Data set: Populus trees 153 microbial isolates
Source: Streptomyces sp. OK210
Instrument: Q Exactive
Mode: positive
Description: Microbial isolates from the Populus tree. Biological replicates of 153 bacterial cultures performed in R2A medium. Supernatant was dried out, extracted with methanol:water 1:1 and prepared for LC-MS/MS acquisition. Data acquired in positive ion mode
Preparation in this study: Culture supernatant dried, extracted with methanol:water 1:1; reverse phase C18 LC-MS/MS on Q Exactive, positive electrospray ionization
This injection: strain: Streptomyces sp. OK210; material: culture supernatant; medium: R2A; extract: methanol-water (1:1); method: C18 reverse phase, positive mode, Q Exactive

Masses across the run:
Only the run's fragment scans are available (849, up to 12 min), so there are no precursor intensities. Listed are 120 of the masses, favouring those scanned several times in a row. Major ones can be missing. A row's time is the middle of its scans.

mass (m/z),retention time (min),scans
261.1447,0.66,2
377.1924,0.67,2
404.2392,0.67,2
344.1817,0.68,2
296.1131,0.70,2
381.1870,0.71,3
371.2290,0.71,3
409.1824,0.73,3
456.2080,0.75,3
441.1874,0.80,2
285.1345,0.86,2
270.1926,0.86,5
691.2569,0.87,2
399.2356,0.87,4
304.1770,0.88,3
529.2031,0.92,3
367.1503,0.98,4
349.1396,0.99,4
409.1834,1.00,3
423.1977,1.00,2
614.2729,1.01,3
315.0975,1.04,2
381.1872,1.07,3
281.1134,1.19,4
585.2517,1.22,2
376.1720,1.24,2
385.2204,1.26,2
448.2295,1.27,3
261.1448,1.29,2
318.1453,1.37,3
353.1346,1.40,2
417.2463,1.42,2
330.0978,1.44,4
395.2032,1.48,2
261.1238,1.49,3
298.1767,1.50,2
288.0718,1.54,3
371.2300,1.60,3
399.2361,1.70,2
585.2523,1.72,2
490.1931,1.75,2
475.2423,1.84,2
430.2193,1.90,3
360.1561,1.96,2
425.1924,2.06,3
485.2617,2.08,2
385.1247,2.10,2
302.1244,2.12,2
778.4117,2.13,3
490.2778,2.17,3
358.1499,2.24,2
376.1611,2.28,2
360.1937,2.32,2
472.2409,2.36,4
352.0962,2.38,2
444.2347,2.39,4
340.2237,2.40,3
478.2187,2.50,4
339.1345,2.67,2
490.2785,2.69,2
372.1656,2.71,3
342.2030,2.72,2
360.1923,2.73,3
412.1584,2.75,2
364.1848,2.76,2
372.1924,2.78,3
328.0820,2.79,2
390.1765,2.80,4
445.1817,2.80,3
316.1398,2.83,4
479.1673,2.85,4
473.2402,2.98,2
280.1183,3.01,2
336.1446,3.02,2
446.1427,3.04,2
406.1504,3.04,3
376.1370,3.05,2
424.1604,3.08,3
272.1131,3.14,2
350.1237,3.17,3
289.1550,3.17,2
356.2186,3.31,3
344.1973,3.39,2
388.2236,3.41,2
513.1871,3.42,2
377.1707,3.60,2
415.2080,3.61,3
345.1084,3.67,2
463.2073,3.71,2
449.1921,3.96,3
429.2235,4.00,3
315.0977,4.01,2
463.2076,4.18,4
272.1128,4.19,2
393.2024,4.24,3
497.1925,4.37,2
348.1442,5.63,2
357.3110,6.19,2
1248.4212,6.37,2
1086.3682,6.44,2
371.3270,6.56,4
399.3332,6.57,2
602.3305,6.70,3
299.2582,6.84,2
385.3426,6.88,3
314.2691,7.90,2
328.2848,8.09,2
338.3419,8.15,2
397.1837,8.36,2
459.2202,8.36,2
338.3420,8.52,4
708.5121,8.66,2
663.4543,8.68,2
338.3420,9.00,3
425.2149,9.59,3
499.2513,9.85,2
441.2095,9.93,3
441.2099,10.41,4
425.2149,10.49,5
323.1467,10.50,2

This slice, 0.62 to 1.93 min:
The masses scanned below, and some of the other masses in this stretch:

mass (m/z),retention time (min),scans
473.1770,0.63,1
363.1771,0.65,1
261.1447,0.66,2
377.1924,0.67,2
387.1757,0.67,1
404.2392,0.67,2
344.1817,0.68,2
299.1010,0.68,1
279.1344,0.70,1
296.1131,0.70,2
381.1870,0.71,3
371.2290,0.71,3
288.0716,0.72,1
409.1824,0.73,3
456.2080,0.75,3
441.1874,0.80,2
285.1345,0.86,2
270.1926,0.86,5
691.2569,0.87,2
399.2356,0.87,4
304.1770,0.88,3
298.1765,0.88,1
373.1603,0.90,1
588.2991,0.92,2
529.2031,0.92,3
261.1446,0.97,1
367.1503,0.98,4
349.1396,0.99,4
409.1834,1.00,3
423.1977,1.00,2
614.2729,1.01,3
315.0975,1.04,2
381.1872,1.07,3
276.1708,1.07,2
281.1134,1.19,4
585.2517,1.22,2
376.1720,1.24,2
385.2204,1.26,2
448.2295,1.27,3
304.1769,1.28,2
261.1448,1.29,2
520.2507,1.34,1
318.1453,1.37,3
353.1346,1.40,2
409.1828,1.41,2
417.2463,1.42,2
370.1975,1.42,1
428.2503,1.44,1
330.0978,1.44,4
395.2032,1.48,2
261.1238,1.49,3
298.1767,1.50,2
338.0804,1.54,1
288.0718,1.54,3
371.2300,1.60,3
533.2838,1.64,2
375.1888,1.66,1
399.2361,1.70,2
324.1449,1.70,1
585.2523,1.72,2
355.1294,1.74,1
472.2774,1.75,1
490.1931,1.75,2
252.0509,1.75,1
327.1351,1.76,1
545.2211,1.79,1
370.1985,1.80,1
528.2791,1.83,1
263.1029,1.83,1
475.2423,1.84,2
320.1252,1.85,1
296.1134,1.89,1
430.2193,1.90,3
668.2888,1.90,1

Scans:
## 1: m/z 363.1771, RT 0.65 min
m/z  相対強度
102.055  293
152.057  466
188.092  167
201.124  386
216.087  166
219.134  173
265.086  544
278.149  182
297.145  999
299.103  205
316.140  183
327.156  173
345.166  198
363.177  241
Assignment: Neutral losses: 2 H2O to 327.156, C6H10O5 to 201.124. Fragments with one fitting formula: 102.055 C4H8NO2+. No formula scored well. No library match.

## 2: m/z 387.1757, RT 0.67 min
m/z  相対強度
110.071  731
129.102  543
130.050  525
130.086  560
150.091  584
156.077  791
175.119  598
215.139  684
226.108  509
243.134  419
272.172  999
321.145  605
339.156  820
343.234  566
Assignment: Fragments with one fitting formula: 156.077 C6H10N3O2+, 150.091 C9H12NO+, 130.086 C6H12NO2+, 130.050 C5H8NO3+, 129.102 C6H13N2O+, 110.071 C5H8N3+. Commonly read as 110.071 (histidine immonium), though other structures fit. No formula scored well. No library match.

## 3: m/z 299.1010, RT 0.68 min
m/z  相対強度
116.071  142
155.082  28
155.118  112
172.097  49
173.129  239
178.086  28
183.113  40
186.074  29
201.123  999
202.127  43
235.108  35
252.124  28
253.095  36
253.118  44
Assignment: C11H20KN2O5+; most likely C11H20N2O5 as [M+K]+. No structure assigned. This ion alone may not settle the call.
Peaks:
- m/z 201.123 C9H17N2O3+
- m/z 183.113 C9H15N2O2+
- m/z 173.129 C8H17N2O2+
- m/z 172.097 C8H14NO3+
- m/z 155.118 C8H15N2O+
- m/z 116.071 C5H10NO2+

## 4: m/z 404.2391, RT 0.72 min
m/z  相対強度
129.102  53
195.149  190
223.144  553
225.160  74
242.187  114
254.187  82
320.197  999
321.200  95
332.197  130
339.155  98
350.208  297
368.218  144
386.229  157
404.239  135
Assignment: C18H34N3O7+; most likely C18H33N3O7 as [M+H]+. No structure assigned.
Peaks:
- m/z 404.239 C18H34N3O7+ (precursor)
- m/z 386.229 C18H32N3O6+
- m/z 368.218 C18H30N3O5+
- m/z 350.208 C18H28N3O4+
- m/z 332.197 C18H26N3O3+
- m/z 320.197 C17H26N3O3+
- m/z 254.187 C13H24N3O2+
- m/z 242.187 C12H24N3O2+
- m/z 225.160 C12H21N2O2+
- m/z 223.144 C12H19N2O2+
- m/z 195.149 C11H19N2O+
- m/z 129.102 C6H13N2O+

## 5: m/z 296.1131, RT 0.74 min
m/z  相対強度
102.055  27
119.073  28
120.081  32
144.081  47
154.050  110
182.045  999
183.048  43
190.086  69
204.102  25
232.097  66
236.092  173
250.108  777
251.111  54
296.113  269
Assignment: [M+H]+ of C14H17NO6; best candidate, uncertain: 2-[[(1R)-1-carboxy-2-phenylethyl]amino]pentanedioic acid, O=C(O)CCC(NC(Cc1ccccc1)C(=O)O)C(=O)O.
Possible structures for C14H17NO6 [M+H]+ (probability):
- 2-[[(1R)-1-carboxy-2-phenylethyl]amino]pentanedioic acid, O=C(O)CCC(NC(Cc1ccccc1)C(=O)O)C(=O)O (0.56)
- 2-[(1-carboxy-3-phenylpropyl)amino]butanedioic acid, O=C(O)CC(NC(CCc1ccccc1)C(=O)O)C(=O)O (0.04)
- other (0.40)
Peaks:
- m/z 296.113 C14H18NO6+ (precursor)
- m/z 250.108 C13H16NO4+
- m/z 236.092 C12H14NO4+
- m/z 232.097 C13H14NO3+
- m/z 190.086 C11H12NO2+
- m/z 182.045 C8H8NO4+
- m/z 154.050 C7H8NO3+
- m/z 144.081 C10H10N+

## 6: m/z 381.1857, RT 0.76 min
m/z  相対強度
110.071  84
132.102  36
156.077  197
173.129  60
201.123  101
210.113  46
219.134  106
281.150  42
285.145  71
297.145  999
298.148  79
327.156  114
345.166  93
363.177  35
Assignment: C15H29N2O9+; most likely C15H28N2O9 as [M+H]+. No structure assigned.
Peaks:
- m/z 345.166 C15H25N2O7+
- m/z 327.156 C15H23N2O6+
- m/z 297.145 C14H21N2O5+
- m/z 285.145 C13H21N2O5+
- m/z 281.150 C14H21N2O4+
- m/z 219.134 C9H19N2O4+
- m/z 201.123 C9H17N2O3+
- m/z 173.129 C8H17N2O2+

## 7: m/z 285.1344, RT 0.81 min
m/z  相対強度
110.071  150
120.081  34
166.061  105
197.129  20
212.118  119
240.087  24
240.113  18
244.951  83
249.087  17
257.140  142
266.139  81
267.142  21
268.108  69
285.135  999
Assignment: Tentatively CYCLO(-HIS-PHE), O=C1NC(Cc2cnc[nH]2)C(=O)NC1Cc1ccccc1 or a related isomer (C15H16N4O2, [M+H]+). Class: Carboxylic acids and derivatives.
Peaks:
- m/z 285.135 C15H17N4O2+ (precursor)
- m/z 268.108 C15H14N3O2+
- m/z 257.140 C14H17N4O+
- m/z 240.113 C14H14N3O+
- m/z 212.118 C13H14N3+
- m/z 166.061 C7H8N3O2+
- m/z 110.071 C5H8N3+

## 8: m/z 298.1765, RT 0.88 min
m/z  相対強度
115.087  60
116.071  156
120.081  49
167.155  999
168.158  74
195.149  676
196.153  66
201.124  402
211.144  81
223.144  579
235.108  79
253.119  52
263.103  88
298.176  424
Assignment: Best ion formula, uncertain: C14H24N3O4+.
Peaks:
- m/z 298.176 C14H24N3O4+ (precursor)
- m/z 253.119 C12H17N2O4+
- m/z 235.108 C12H15N2O3+
- m/z 223.144 C12H19N2O2+
- m/z 211.144 C11H19N2O2+
- m/z 201.124 C9H17N2O3+
- m/z 195.149 C11H19N2O+
- m/z 167.155 C10H19N2+
- m/z 116.071 C5H10NO2+
- m/z 115.087 C5H11N2O+

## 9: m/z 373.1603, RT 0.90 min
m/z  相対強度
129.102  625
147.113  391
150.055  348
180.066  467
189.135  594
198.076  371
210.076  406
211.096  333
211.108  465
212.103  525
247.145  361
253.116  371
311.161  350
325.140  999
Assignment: Neutral losses: C6H10O5 to 211.108. Fragments with one fitting formula: 147.113 C6H15N2O2+, 129.102 C6H13N2O+. No formula scored well. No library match.

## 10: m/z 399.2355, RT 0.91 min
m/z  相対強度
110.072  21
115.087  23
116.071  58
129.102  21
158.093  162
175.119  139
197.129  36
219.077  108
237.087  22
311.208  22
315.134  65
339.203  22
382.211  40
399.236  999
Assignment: Tentatively CC(C)CC(NC(=O)C1CCC(=O)N1)C(=O)NC(CCCN=C(N)N)C(=O)O or a related isomer (C17H30N6O5, [M+H]+).
Possible structures for C17H30N6O5 [M+H]+ (probability):
- CC(C)CC(NC(=O)C1CCC(=O)N1)C(=O)NC(CCCN=C(N)N)C(=O)O (0.14)
- other (0.86)
Peaks:
- m/z 399.236 C17H31N6O5+ (precursor)
- m/z 339.203 C16H27N4O4+
- m/z 311.208 C15H27N4O3+
- m/z 237.087 C11H13N2O4+
- m/z 219.077 C11H11N2O3+
- m/z 197.129 C10H17N2O2+
- m/z 175.119 C6H15N4O2+
- m/z 158.093 C6H12N3O2+
- m/z 129.102 C6H13N2O+
- m/z 116.071 C5H10NO2+
- m/z 115.087 C5H11N2O+
- m/z 110.072 C5H8N3+

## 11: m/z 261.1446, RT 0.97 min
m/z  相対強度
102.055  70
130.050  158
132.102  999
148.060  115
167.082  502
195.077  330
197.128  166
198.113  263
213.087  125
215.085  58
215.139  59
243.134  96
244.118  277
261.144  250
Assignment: [M+H]+ of C11H20N2O5; probably gamma-Glutamylleucine, CC(C)CC(NC(=O)CCC(N)C(=O)O)C(=O)O or a near isomer.
Possible structures for C11H20N2O5 [M+H]+ (probability):
- gamma-Glutamylleucine, CC(C)CC(NC(=O)CCC(N)C(=O)O)C(=O)O (0.14)
- gamma-Glu-Ile, CCC(C)C(NC(=O)CCC(N)C(=O)O)C(=O)O (0.09)
- other (0.77)
Peaks:
- m/z 261.144 C11H21N2O5+ (precursor)
- m/z 244.118 C11H18NO5+
- m/z 243.134 C11H19N2O4+
- m/z 215.139 C10H19N2O3+
- m/z 213.087 C9H13N2O4+
- m/z 198.113 C10H16NO3+
- m/z 197.128 C10H17N2O2+
- m/z 195.077 C9H11N2O3+
- m/z 167.082 C8H11N2O2+
- m/z 148.060 C5H10NO4+
- m/z 132.102 C6H14NO2+
- m/z 130.050 C5H8NO3+
- m/z 102.055 C4H8NO2+

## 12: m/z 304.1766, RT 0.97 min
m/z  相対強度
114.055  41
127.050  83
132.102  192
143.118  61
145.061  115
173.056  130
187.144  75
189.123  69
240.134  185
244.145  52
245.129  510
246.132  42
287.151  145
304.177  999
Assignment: Tentatively N=C(N)NCCCC1NC(=O)C(Cc2ccccc2)NC1=O or a related isomer (C15H21N5O2, [M+H]+).
Peaks:
- m/z 304.177 C15H22N5O2+ (precursor)
- m/z 287.151 C15H19N4O2+
- m/z 245.129 C14H17N2O2+
- m/z 244.145 C14H18N3O+
- m/z 187.144 C9H19N2O2+
- m/z 143.118 C7H15N2O+
- m/z 132.102 C6H14NO2+
- m/z 127.050 C5H7N2O2+
- m/z 114.055 C5H8NO2+

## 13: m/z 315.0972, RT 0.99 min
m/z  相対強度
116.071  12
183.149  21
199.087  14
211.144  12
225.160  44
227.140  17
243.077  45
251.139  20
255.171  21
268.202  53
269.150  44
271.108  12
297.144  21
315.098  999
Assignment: Neutral losses: CO2 to 271.108. Fragments with one fitting formula: 116.071 C5H10NO2+. No formula scored well. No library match.

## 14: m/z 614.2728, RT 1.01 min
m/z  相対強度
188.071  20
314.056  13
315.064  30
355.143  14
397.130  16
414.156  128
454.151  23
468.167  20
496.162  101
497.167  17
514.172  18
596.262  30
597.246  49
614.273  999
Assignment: Neutral losses: NH3 to 597.246, H2O to 596.262. Ranked ion formulas (unconfirmed): C31H40N3O10+, score 0.14. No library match.

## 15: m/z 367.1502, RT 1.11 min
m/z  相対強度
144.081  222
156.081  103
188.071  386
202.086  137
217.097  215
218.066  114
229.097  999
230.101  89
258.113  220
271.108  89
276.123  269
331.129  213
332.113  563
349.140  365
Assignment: [M+H]+ of C17H22N2O7; probably 1-beta-D-Glucopyranosyl-L-tryptophan, NC(Cc1cn(C2OC(CO)C(O)C(O)C2O)c2ccccc12)C(=O)O or a near isomer.
Peaks:
- m/z 349.140 C17H21N2O6+
- m/z 332.113 C17H18NO6+
- m/z 331.129 C17H19N2O5+
- m/z 276.123 C15H18NO4+
- m/z 271.108 C15H15N2O3+
- m/z 258.113 C15H16NO3+
- m/z 229.097 C13H13N2O2+
- m/z 218.066 C8H12NO6+
- m/z 217.097 C12H13N2O2+
- m/z 202.086 C12H12NO2+
- m/z 188.071 C11H10NO2+
- m/z 156.081 C11H10N+
- m/z 144.081 C10H10N+

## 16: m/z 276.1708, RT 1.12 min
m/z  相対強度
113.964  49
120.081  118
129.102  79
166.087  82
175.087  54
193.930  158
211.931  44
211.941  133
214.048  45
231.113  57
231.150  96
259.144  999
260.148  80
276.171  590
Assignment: Best ion formula, uncertain: C15H22N3O2+.
Possible structures for C15H21N3O2 [M+H]+ (probability):
- 3-(4-aminobutyl)-6-benzylpiperazine-2,5-dione, NCCCCC1NC(=O)C(Cc2ccccc2)NC1=O (0.28)
- other (0.72)
Peaks:
- m/z 276.171 C15H22N3O2+ (precursor)
- m/z 259.144 C15H19N2O2+
- m/z 231.150 C14H19N2O+
- m/z 231.113 C13H15N2O2+
- m/z 175.087 C10H11N2O+
- m/z 166.087 C9H12NO2+
- m/z 129.102 C6H13N2O+

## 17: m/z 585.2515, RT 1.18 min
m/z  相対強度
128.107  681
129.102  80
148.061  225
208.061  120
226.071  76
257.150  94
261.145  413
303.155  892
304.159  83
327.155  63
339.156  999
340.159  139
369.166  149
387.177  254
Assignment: Best ion formula, uncertain: C23H41N2O15+. A better scan would help confirm this.
Peaks:
- m/z 387.177 C17H27N2O8+
- m/z 327.155 C15H23N2O6+
- m/z 303.155 C13H23N2O6+
- m/z 261.145 C11H21N2O5+
- m/z 257.150 C12H21N2O4+
- m/z 226.071 C10H12NO5+
- m/z 208.061 C10H10NO4+
- m/z 148.061 C5H10NO4+
- m/z 129.102 C6H13N2O+
- m/z 128.107 C7H14NO+

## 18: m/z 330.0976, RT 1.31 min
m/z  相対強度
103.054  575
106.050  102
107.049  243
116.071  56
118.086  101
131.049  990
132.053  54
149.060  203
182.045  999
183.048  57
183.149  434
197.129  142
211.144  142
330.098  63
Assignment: Best ion formula, uncertain: C17H16NO6+.
Peaks:
- m/z 330.098 C17H16NO6+ (precursor)
- m/z 182.045 C8H8NO4+
- m/z 149.060 C9H9O2+
- m/z 131.049 C9H7O+
- m/z 116.071 C5H10NO2+
- m/z 107.049 C7H7O+
- m/z 106.050 C3H8NO3+
- m/z 103.054 C8H7+

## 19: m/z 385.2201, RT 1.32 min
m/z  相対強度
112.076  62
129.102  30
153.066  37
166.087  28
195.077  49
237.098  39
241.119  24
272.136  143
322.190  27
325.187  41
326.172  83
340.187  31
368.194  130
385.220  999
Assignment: Neutral losses: NH3 to 368.194. Ranked ion formulas (unconfirmed): C16H29N6O5+, score 0.55. If right, neutral C16H28N6O5, [M+H]+. Assuming C16H29N6O5+: assigned product ions: 368.194 C16H26N5O5+, 326.172 C15H24N3O5+, 325.187 C15H25N4O4+, 272.136 C10H18N5O4+, 241.119 C11H17N2O4+, 237.098 C10H13N4O3+, 195.077 C9H11N2O3+, 166.087 C9H12NO2+, 153.066 C7H9N2O2+, 129.102 C6H13N2O+, 112.076 C6H10NO+. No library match.

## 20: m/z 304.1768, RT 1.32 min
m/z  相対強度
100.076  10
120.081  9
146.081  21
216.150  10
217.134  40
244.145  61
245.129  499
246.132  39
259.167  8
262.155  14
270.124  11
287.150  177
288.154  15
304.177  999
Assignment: Tentatively N=C(N)NCCCC1NC(=O)C(Cc2ccccc2)NC1=O or a related isomer (C15H21N5O2, [M+H]+). Class: Carboxylic acids and derivatives.
Peaks:
- m/z 304.177 C15H22N5O2+ (precursor)
- m/z 287.150 C15H19N4O2+
- m/z 245.129 C14H17N2O2+
- m/z 244.145 C14H18N3O+
- m/z 217.134 C13H17N2O+

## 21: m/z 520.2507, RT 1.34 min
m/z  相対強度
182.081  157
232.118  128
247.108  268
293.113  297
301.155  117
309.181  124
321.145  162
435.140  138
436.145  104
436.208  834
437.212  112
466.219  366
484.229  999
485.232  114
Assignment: Neutral losses: 2 H2O to 484.229, 3 H2O to 466.219. No formula scored well. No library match.

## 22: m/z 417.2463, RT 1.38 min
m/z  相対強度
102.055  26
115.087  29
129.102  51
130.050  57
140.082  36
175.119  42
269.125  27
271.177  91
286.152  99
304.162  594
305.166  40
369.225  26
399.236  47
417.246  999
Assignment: Best ion formula, uncertain: C17H33N6O6+.
Peaks:
- m/z 417.246 C17H33N6O6+ (precursor)
- m/z 399.236 C17H31N6O5+
- m/z 369.225 C16H29N6O4+
- m/z 304.162 C11H22N5O5+
- m/z 286.152 C11H20N5O4+
- m/z 271.177 C12H23N4O3+
- m/z 269.125 C11H17N4O4+
- m/z 175.119 C6H15N4O2+
- m/z 140.082 C6H10N3O+
- m/z 130.050 C5H8NO3+
- m/z 129.102 C6H13N2O+
- m/z 115.087 C5H11N2O+
- m/z 102.055 C4H8NO2+

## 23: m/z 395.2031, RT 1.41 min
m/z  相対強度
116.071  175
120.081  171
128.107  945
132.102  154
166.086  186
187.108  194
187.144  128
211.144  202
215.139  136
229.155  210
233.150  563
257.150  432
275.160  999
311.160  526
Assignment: Best ion formula, uncertain: C16H31N2O9+. This ion alone may not settle the call.
Peaks:
- m/z 311.160 C15H23N2O5+
- m/z 275.160 C12H23N2O5+
- m/z 257.150 C12H21N2O4+
- m/z 233.150 C10H21N2O4+
- m/z 229.155 C11H21N2O3+
- m/z 215.139 C10H19N2O3+
- m/z 211.144 C11H19N2O2+
- m/z 187.144 C9H19N2O2+
- m/z 187.108 C8H15N2O3+
- m/z 166.086 C9H12NO2+
- m/z 132.102 C6H14NO2+
- m/z 128.107 C7H14NO+
- m/z 116.071 C5H10NO2+

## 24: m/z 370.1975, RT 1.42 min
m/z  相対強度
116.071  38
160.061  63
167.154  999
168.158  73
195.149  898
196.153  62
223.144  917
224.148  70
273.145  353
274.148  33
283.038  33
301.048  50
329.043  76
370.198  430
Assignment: C17H28N3O6+; most likely C17H27N3O6 as [M+H]+. No structure assigned.
Peaks:
- m/z 370.198 C17H28N3O6+ (precursor)
- m/z 273.145 C12H21N2O5+
- m/z 223.144 C12H19N2O2+
- m/z 195.149 C11H19N2O+
- m/z 167.154 C10H19N2+
- m/z 160.061 C6H10NO4+

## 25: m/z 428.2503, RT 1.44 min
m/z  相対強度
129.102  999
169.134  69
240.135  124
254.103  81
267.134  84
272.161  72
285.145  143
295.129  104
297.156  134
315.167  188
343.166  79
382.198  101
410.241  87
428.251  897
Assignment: C19H34N5O6+; most likely C19H33N5O6 as [M+H]+. No structure assigned.
Peaks:
- m/z 428.251 C19H34N5O6+ (precursor)
- m/z 410.241 C19H32N5O5+
- m/z 382.198 C18H28N3O6+
- m/z 315.167 C13H23N4O5+
- m/z 297.156 C13H21N4O4+
- m/z 295.129 C14H19N2O5+
- m/z 285.145 C13H21N2O5+
- m/z 272.161 C12H22N3O4+
- m/z 267.134 C13H19N2O4+
- m/z 254.103 C12H16NO5+
- m/z 240.135 C11H18N3O3+
- m/z 169.134 C9H17N2O+
- m/z 129.102 C6H13N2O+

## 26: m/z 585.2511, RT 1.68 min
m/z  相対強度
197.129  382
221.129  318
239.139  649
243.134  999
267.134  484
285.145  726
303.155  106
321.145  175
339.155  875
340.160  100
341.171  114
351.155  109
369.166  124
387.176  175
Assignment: No formula scored well. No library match.

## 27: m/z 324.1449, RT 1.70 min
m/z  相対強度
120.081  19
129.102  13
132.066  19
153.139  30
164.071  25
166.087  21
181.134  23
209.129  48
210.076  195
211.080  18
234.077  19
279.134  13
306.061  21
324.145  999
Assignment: Best ion formula, uncertain: C16H22NO6+. This ion alone may not settle the call.
Peaks:
- m/z 324.145 C16H22NO6+ (precursor)
- m/z 234.077 C12H12NO4+
- m/z 210.076 C10H12NO4+
- m/z 166.087 C9H12NO2+
- m/z 164.071 C9H10NO2+
- m/z 132.066 C5H10NO3+

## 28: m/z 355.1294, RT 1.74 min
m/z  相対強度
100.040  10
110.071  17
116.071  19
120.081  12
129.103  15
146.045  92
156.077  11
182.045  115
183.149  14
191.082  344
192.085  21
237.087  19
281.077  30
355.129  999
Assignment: Best ion formula, uncertain: C14H24N2NaO5S+. This ion alone may not settle the call.
Peaks:
- m/z 355.129 C14H24N2NaO5S+ (precursor)
- m/z 237.087 C11H13N2O4+
- m/z 191.082 C10H11N2O2+
- m/z 183.149 C10H19N2O+
- m/z 182.045 C8H8NO4+
- m/z 146.045 C5H8NO4+
- m/z 129.103 C6H13N2O+
- m/z 116.071 C5H10NO2+

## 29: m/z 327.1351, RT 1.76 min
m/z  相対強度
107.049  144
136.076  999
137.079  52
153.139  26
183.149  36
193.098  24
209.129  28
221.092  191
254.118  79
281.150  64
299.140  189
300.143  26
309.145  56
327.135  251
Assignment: Tentatively O=C1NC(Cc2ccc(O)cc2)C(=O)NC1Cc1ccc(O)cc1 or a related isomer (C18H18N2O4, [M+H]+).
Peaks:
- m/z 327.135 C18H19N2O4+ (precursor)
- m/z 299.140 C17H19N2O3+
- m/z 254.118 C16H16NO2+
- m/z 221.092 C11H13N2O3+
- m/z 136.076 C8H10NO+
- m/z 107.049 C7H7O+

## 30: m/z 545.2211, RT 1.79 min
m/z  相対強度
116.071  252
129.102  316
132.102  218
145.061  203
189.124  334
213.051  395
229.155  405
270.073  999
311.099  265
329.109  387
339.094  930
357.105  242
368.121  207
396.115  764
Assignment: C21H33N6O11+; most likely C21H32N6O11 as [M+H]+. No structure assigned.
Peaks:
- m/z 396.115 C15H18N5O8+
- m/z 368.121 C14H18N5O7+
- m/z 357.105 C13H17N4O8+
- m/z 339.094 C13H15N4O7+
- m/z 311.099 C12H15N4O6+
- m/z 270.073 C10H12N3O6+
- m/z 229.155 C11H21N2O3+
- m/z 213.051 C8H9N2O5+
- m/z 189.124 C8H17N2O3+
- m/z 145.061 C5H9N2O3+
- m/z 132.102 C6H14NO2+
- m/z 129.102 C6H13N2O+
- m/z 116.071 C5H10NO2+

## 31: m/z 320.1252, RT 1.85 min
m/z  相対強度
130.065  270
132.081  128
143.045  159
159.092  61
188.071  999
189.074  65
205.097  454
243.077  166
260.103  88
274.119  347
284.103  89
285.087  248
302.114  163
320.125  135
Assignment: Tentatively aspartyltryptophan, NC(CC(=O)O)C(=O)NC(Cc1c[nH]c2ccccc12)C(=O)O or a related isomer (C15H17N3O5, [M+H]+).
Peaks:
- m/z 320.125 C15H18N3O5+ (precursor)
- m/z 302.114 C15H16N3O4+
- m/z 285.087 C15H13N2O4+
- m/z 284.103 C15H14N3O3+
- m/z 274.119 C14H16N3O3+
- m/z 260.103 C13H14N3O3+
- m/z 243.077 C13H11N2O3+
- m/z 205.097 C11H13N2O2+
- m/z 188.071 C11H10NO2+
- m/z 159.092 C10H11N2+
- m/z 143.045 C5H7N2O3+
- m/z 132.081 C9H10N+
- m/z 130.065 C9H8N+

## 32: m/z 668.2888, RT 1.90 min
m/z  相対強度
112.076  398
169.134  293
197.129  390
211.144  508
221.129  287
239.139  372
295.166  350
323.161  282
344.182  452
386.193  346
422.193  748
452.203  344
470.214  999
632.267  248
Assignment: Neutral losses: 2 H2O to 632.267, C12H20O10 to 344.182. Fragments with one fitting formula: 169.134 C9H17N2O+, 112.076 C6H10NO+. Ranked ion formulas (unconfirmed): C27H46N3O16+, score 0.15. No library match.

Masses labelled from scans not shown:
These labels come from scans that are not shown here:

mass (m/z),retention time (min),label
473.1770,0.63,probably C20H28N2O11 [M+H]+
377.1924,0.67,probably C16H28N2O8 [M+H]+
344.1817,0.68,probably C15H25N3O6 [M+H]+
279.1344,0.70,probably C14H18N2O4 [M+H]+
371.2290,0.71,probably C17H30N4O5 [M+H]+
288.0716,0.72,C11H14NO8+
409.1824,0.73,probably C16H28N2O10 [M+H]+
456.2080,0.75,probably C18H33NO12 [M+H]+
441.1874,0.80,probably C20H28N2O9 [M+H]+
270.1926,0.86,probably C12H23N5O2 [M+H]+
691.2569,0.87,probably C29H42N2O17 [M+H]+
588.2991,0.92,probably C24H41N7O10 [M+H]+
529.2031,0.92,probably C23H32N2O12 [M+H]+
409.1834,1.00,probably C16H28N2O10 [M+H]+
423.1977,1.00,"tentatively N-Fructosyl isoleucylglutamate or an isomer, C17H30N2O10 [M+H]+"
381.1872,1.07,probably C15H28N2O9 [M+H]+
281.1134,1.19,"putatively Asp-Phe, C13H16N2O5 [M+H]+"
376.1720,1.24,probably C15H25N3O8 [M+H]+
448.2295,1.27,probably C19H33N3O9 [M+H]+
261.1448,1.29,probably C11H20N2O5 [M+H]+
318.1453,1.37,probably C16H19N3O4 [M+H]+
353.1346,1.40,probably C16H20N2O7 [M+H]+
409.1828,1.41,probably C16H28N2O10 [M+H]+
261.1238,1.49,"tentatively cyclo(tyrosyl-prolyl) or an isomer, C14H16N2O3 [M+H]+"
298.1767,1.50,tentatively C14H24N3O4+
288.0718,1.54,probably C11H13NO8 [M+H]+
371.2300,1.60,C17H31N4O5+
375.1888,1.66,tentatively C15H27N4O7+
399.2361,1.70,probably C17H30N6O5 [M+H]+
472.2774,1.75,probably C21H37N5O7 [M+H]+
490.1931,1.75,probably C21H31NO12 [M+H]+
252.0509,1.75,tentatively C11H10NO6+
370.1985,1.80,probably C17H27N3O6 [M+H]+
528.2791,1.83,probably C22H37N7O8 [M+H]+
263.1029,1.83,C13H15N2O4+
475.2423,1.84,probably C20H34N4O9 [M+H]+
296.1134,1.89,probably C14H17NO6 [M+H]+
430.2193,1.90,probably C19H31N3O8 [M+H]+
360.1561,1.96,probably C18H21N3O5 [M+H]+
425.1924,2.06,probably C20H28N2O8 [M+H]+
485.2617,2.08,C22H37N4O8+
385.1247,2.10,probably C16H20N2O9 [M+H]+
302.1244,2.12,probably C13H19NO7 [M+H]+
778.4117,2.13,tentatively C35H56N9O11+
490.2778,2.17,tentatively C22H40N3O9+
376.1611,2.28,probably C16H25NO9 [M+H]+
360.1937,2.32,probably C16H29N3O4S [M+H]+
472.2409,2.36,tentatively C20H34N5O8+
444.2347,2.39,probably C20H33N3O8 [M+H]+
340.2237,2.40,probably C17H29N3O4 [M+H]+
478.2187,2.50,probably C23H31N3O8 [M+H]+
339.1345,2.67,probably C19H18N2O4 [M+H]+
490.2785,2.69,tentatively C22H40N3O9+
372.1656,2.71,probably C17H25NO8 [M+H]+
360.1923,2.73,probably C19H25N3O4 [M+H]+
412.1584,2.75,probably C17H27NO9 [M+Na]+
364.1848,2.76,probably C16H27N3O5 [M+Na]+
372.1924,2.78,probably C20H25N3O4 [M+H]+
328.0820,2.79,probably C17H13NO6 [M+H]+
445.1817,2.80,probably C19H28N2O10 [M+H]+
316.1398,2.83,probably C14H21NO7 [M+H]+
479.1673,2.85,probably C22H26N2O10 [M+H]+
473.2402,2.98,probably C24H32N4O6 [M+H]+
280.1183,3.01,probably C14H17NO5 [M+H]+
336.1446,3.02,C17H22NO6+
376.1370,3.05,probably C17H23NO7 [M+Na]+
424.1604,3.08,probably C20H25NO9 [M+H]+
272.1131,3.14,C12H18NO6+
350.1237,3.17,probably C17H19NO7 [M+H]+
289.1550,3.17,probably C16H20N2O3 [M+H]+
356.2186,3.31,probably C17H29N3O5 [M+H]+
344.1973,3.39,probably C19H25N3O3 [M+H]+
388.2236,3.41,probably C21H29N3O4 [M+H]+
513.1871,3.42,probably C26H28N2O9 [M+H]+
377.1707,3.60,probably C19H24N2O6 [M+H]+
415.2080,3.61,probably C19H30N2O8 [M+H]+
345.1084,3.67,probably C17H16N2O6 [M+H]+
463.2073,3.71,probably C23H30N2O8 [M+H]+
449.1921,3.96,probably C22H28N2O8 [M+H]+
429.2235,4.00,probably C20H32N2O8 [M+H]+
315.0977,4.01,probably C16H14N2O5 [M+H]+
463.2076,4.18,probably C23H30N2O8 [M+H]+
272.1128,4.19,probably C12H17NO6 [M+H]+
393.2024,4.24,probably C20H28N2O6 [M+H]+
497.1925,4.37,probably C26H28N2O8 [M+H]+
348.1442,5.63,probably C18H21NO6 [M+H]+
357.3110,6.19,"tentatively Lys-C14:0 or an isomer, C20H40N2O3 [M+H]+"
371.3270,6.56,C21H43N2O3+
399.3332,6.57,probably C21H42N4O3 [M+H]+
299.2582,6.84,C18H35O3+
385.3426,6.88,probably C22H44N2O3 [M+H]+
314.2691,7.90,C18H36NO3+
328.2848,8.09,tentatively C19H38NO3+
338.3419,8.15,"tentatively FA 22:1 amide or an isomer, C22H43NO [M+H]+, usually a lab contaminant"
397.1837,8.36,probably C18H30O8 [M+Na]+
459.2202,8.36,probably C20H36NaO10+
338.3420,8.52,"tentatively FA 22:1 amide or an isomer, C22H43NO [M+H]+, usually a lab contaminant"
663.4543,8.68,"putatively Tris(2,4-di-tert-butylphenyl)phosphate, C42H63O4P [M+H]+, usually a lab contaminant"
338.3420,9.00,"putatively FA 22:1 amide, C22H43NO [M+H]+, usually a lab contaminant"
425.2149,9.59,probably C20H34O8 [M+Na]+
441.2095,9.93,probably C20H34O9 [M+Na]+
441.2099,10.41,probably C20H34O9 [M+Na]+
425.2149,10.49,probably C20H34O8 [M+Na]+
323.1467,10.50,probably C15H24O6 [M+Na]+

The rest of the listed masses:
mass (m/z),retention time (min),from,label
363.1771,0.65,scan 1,unassigned
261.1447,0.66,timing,probably [M+H]+ of the molecule that gives 299.1010 (C11H20N2O5)
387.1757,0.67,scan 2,unassigned
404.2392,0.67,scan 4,probably C18H33N3O7 [M+H]+
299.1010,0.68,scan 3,probably C11H20N2O5 [M+K]+
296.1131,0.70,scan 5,"tentatively 2-[[(1R)-1-carboxy-2-phenylethyl]amino]pentanedioic acid, C14H17NO6 [M+H]+"
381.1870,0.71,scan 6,probably C15H28N2O9 [M+H]+
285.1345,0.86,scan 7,"tentatively CYCLO(-HIS-PHE) or an isomer, C15H16N4O2 [M+H]+"
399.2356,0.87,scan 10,"tentatively CC(C)CC(NC(=O)C1CCC(=O)N1)C(=O)NC(CCCN=C(N)N)C(=O)O or an isomer, C17H30N6O5 [M+H]+"
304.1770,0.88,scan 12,"tentatively N=C(N)NCCCC1NC(=O)C(Cc2ccccc2)NC1=O or an isomer, C15H21N5O2 [M+H]+"
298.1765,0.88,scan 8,tentatively C14H24N3O4+
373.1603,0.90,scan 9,unassigned
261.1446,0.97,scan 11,"likely gamma-Glutamylleucine or an isomer, C11H20N2O5 [M+H]+"
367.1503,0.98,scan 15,"likely 1-beta-D-Glucopyranosyl-L-tryptophan or an isomer, C17H22N2O7 [M+H]+"
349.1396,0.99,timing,probably [M+H-H2O]+ of the molecule that gives 367.1503 (likely 1-beta-D-Glucopyranosyl-L-tryptophan or an isomer)
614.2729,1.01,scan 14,unassigned
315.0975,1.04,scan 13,unassigned
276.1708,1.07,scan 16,tentatively C15H22N3O2+
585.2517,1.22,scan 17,tentatively C23H41N2O15+
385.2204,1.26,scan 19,unassigned
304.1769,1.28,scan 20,"tentatively N=C(N)NCCCC1NC(=O)C(Cc2ccccc2)NC1=O or an isomer, C15H21N5O2 [M+H]+"
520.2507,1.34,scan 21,unassigned
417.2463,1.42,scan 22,tentatively C17H33N6O6+
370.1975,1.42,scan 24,probably C17H27N3O6 [M+H]+
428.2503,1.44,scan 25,probably C19H33N5O6 [M+H]+
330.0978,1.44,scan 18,tentatively C17H16NO6+
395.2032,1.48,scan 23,tentatively C16H31N2O9+
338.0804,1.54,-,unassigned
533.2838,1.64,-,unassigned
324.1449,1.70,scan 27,tentatively C16H22NO6+
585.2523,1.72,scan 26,unassigned
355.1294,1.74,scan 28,tentatively C14H24N2NaO5S+
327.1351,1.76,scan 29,"tentatively O=C1NC(Cc2ccc(O)cc2)C(=O)NC1Cc1ccc(O)cc1 or an isomer, C18H18N2O4 [M+H]+"
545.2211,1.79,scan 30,probably C21H32N6O11 [M+H]+
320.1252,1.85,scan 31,"tentatively aspartyltryptophan or an isomer, C15H17N3O5 [M+H]+"
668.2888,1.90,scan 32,unassigned
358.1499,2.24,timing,probably [M+H-H2O]+ of the molecule that gives 376.1611 (C16H25NO9)
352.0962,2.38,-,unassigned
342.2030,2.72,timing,probably [M+H]+ of the molecule that gives 364.1848 (C16H27N3O5)
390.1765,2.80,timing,probably [M+H]+ of the molecule that gives 412.1584 (C17H27NO9)
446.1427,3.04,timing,probably [M+Na]+ of the molecule that gives 424.1604 (C20H25NO9)
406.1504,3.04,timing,probably [M+H-H2O]+ of the molecule that gives 424.1604 (C20H25NO9)
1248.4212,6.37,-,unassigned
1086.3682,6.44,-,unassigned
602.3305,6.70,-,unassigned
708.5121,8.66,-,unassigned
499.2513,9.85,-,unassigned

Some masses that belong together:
- At 0.68 min, 2 masses probably come from one molecule, C11H20N2O5: 299.1010 [M+K]+ and 261.1447 [M+H]+.
- At 0.98 min, 2 masses probably come from one molecule, likely 1-beta-D-Glucopyranosyl-L-tryptophan or an isomer (C17H22N2O7): 367.1503 [M+H]+ and 349.1396 [M+H-H2O]+.
- At 2.28 min, 2 masses probably come from one molecule, C16H25NO9: 376.1611 [M+H]+ and 358.1499 [M+H-H2O]+.
- At 2.75 min, 2 masses probably come from one molecule, C17H27NO9: 412.1584 [M+Na]+ and 390.1765 [M+H]+.
- At 2.76 min, 2 masses probably come from one molecule, C16H27N3O5: 364.1848 [M+Na]+ and 342.2030 [M+H]+.
- At 3.08 min, 3 masses probably come from one molecule, C20H25NO9: 424.1604 [M+H]+, 446.1427 [M+Na]+ and 406.1504 [M+H-H2O]+.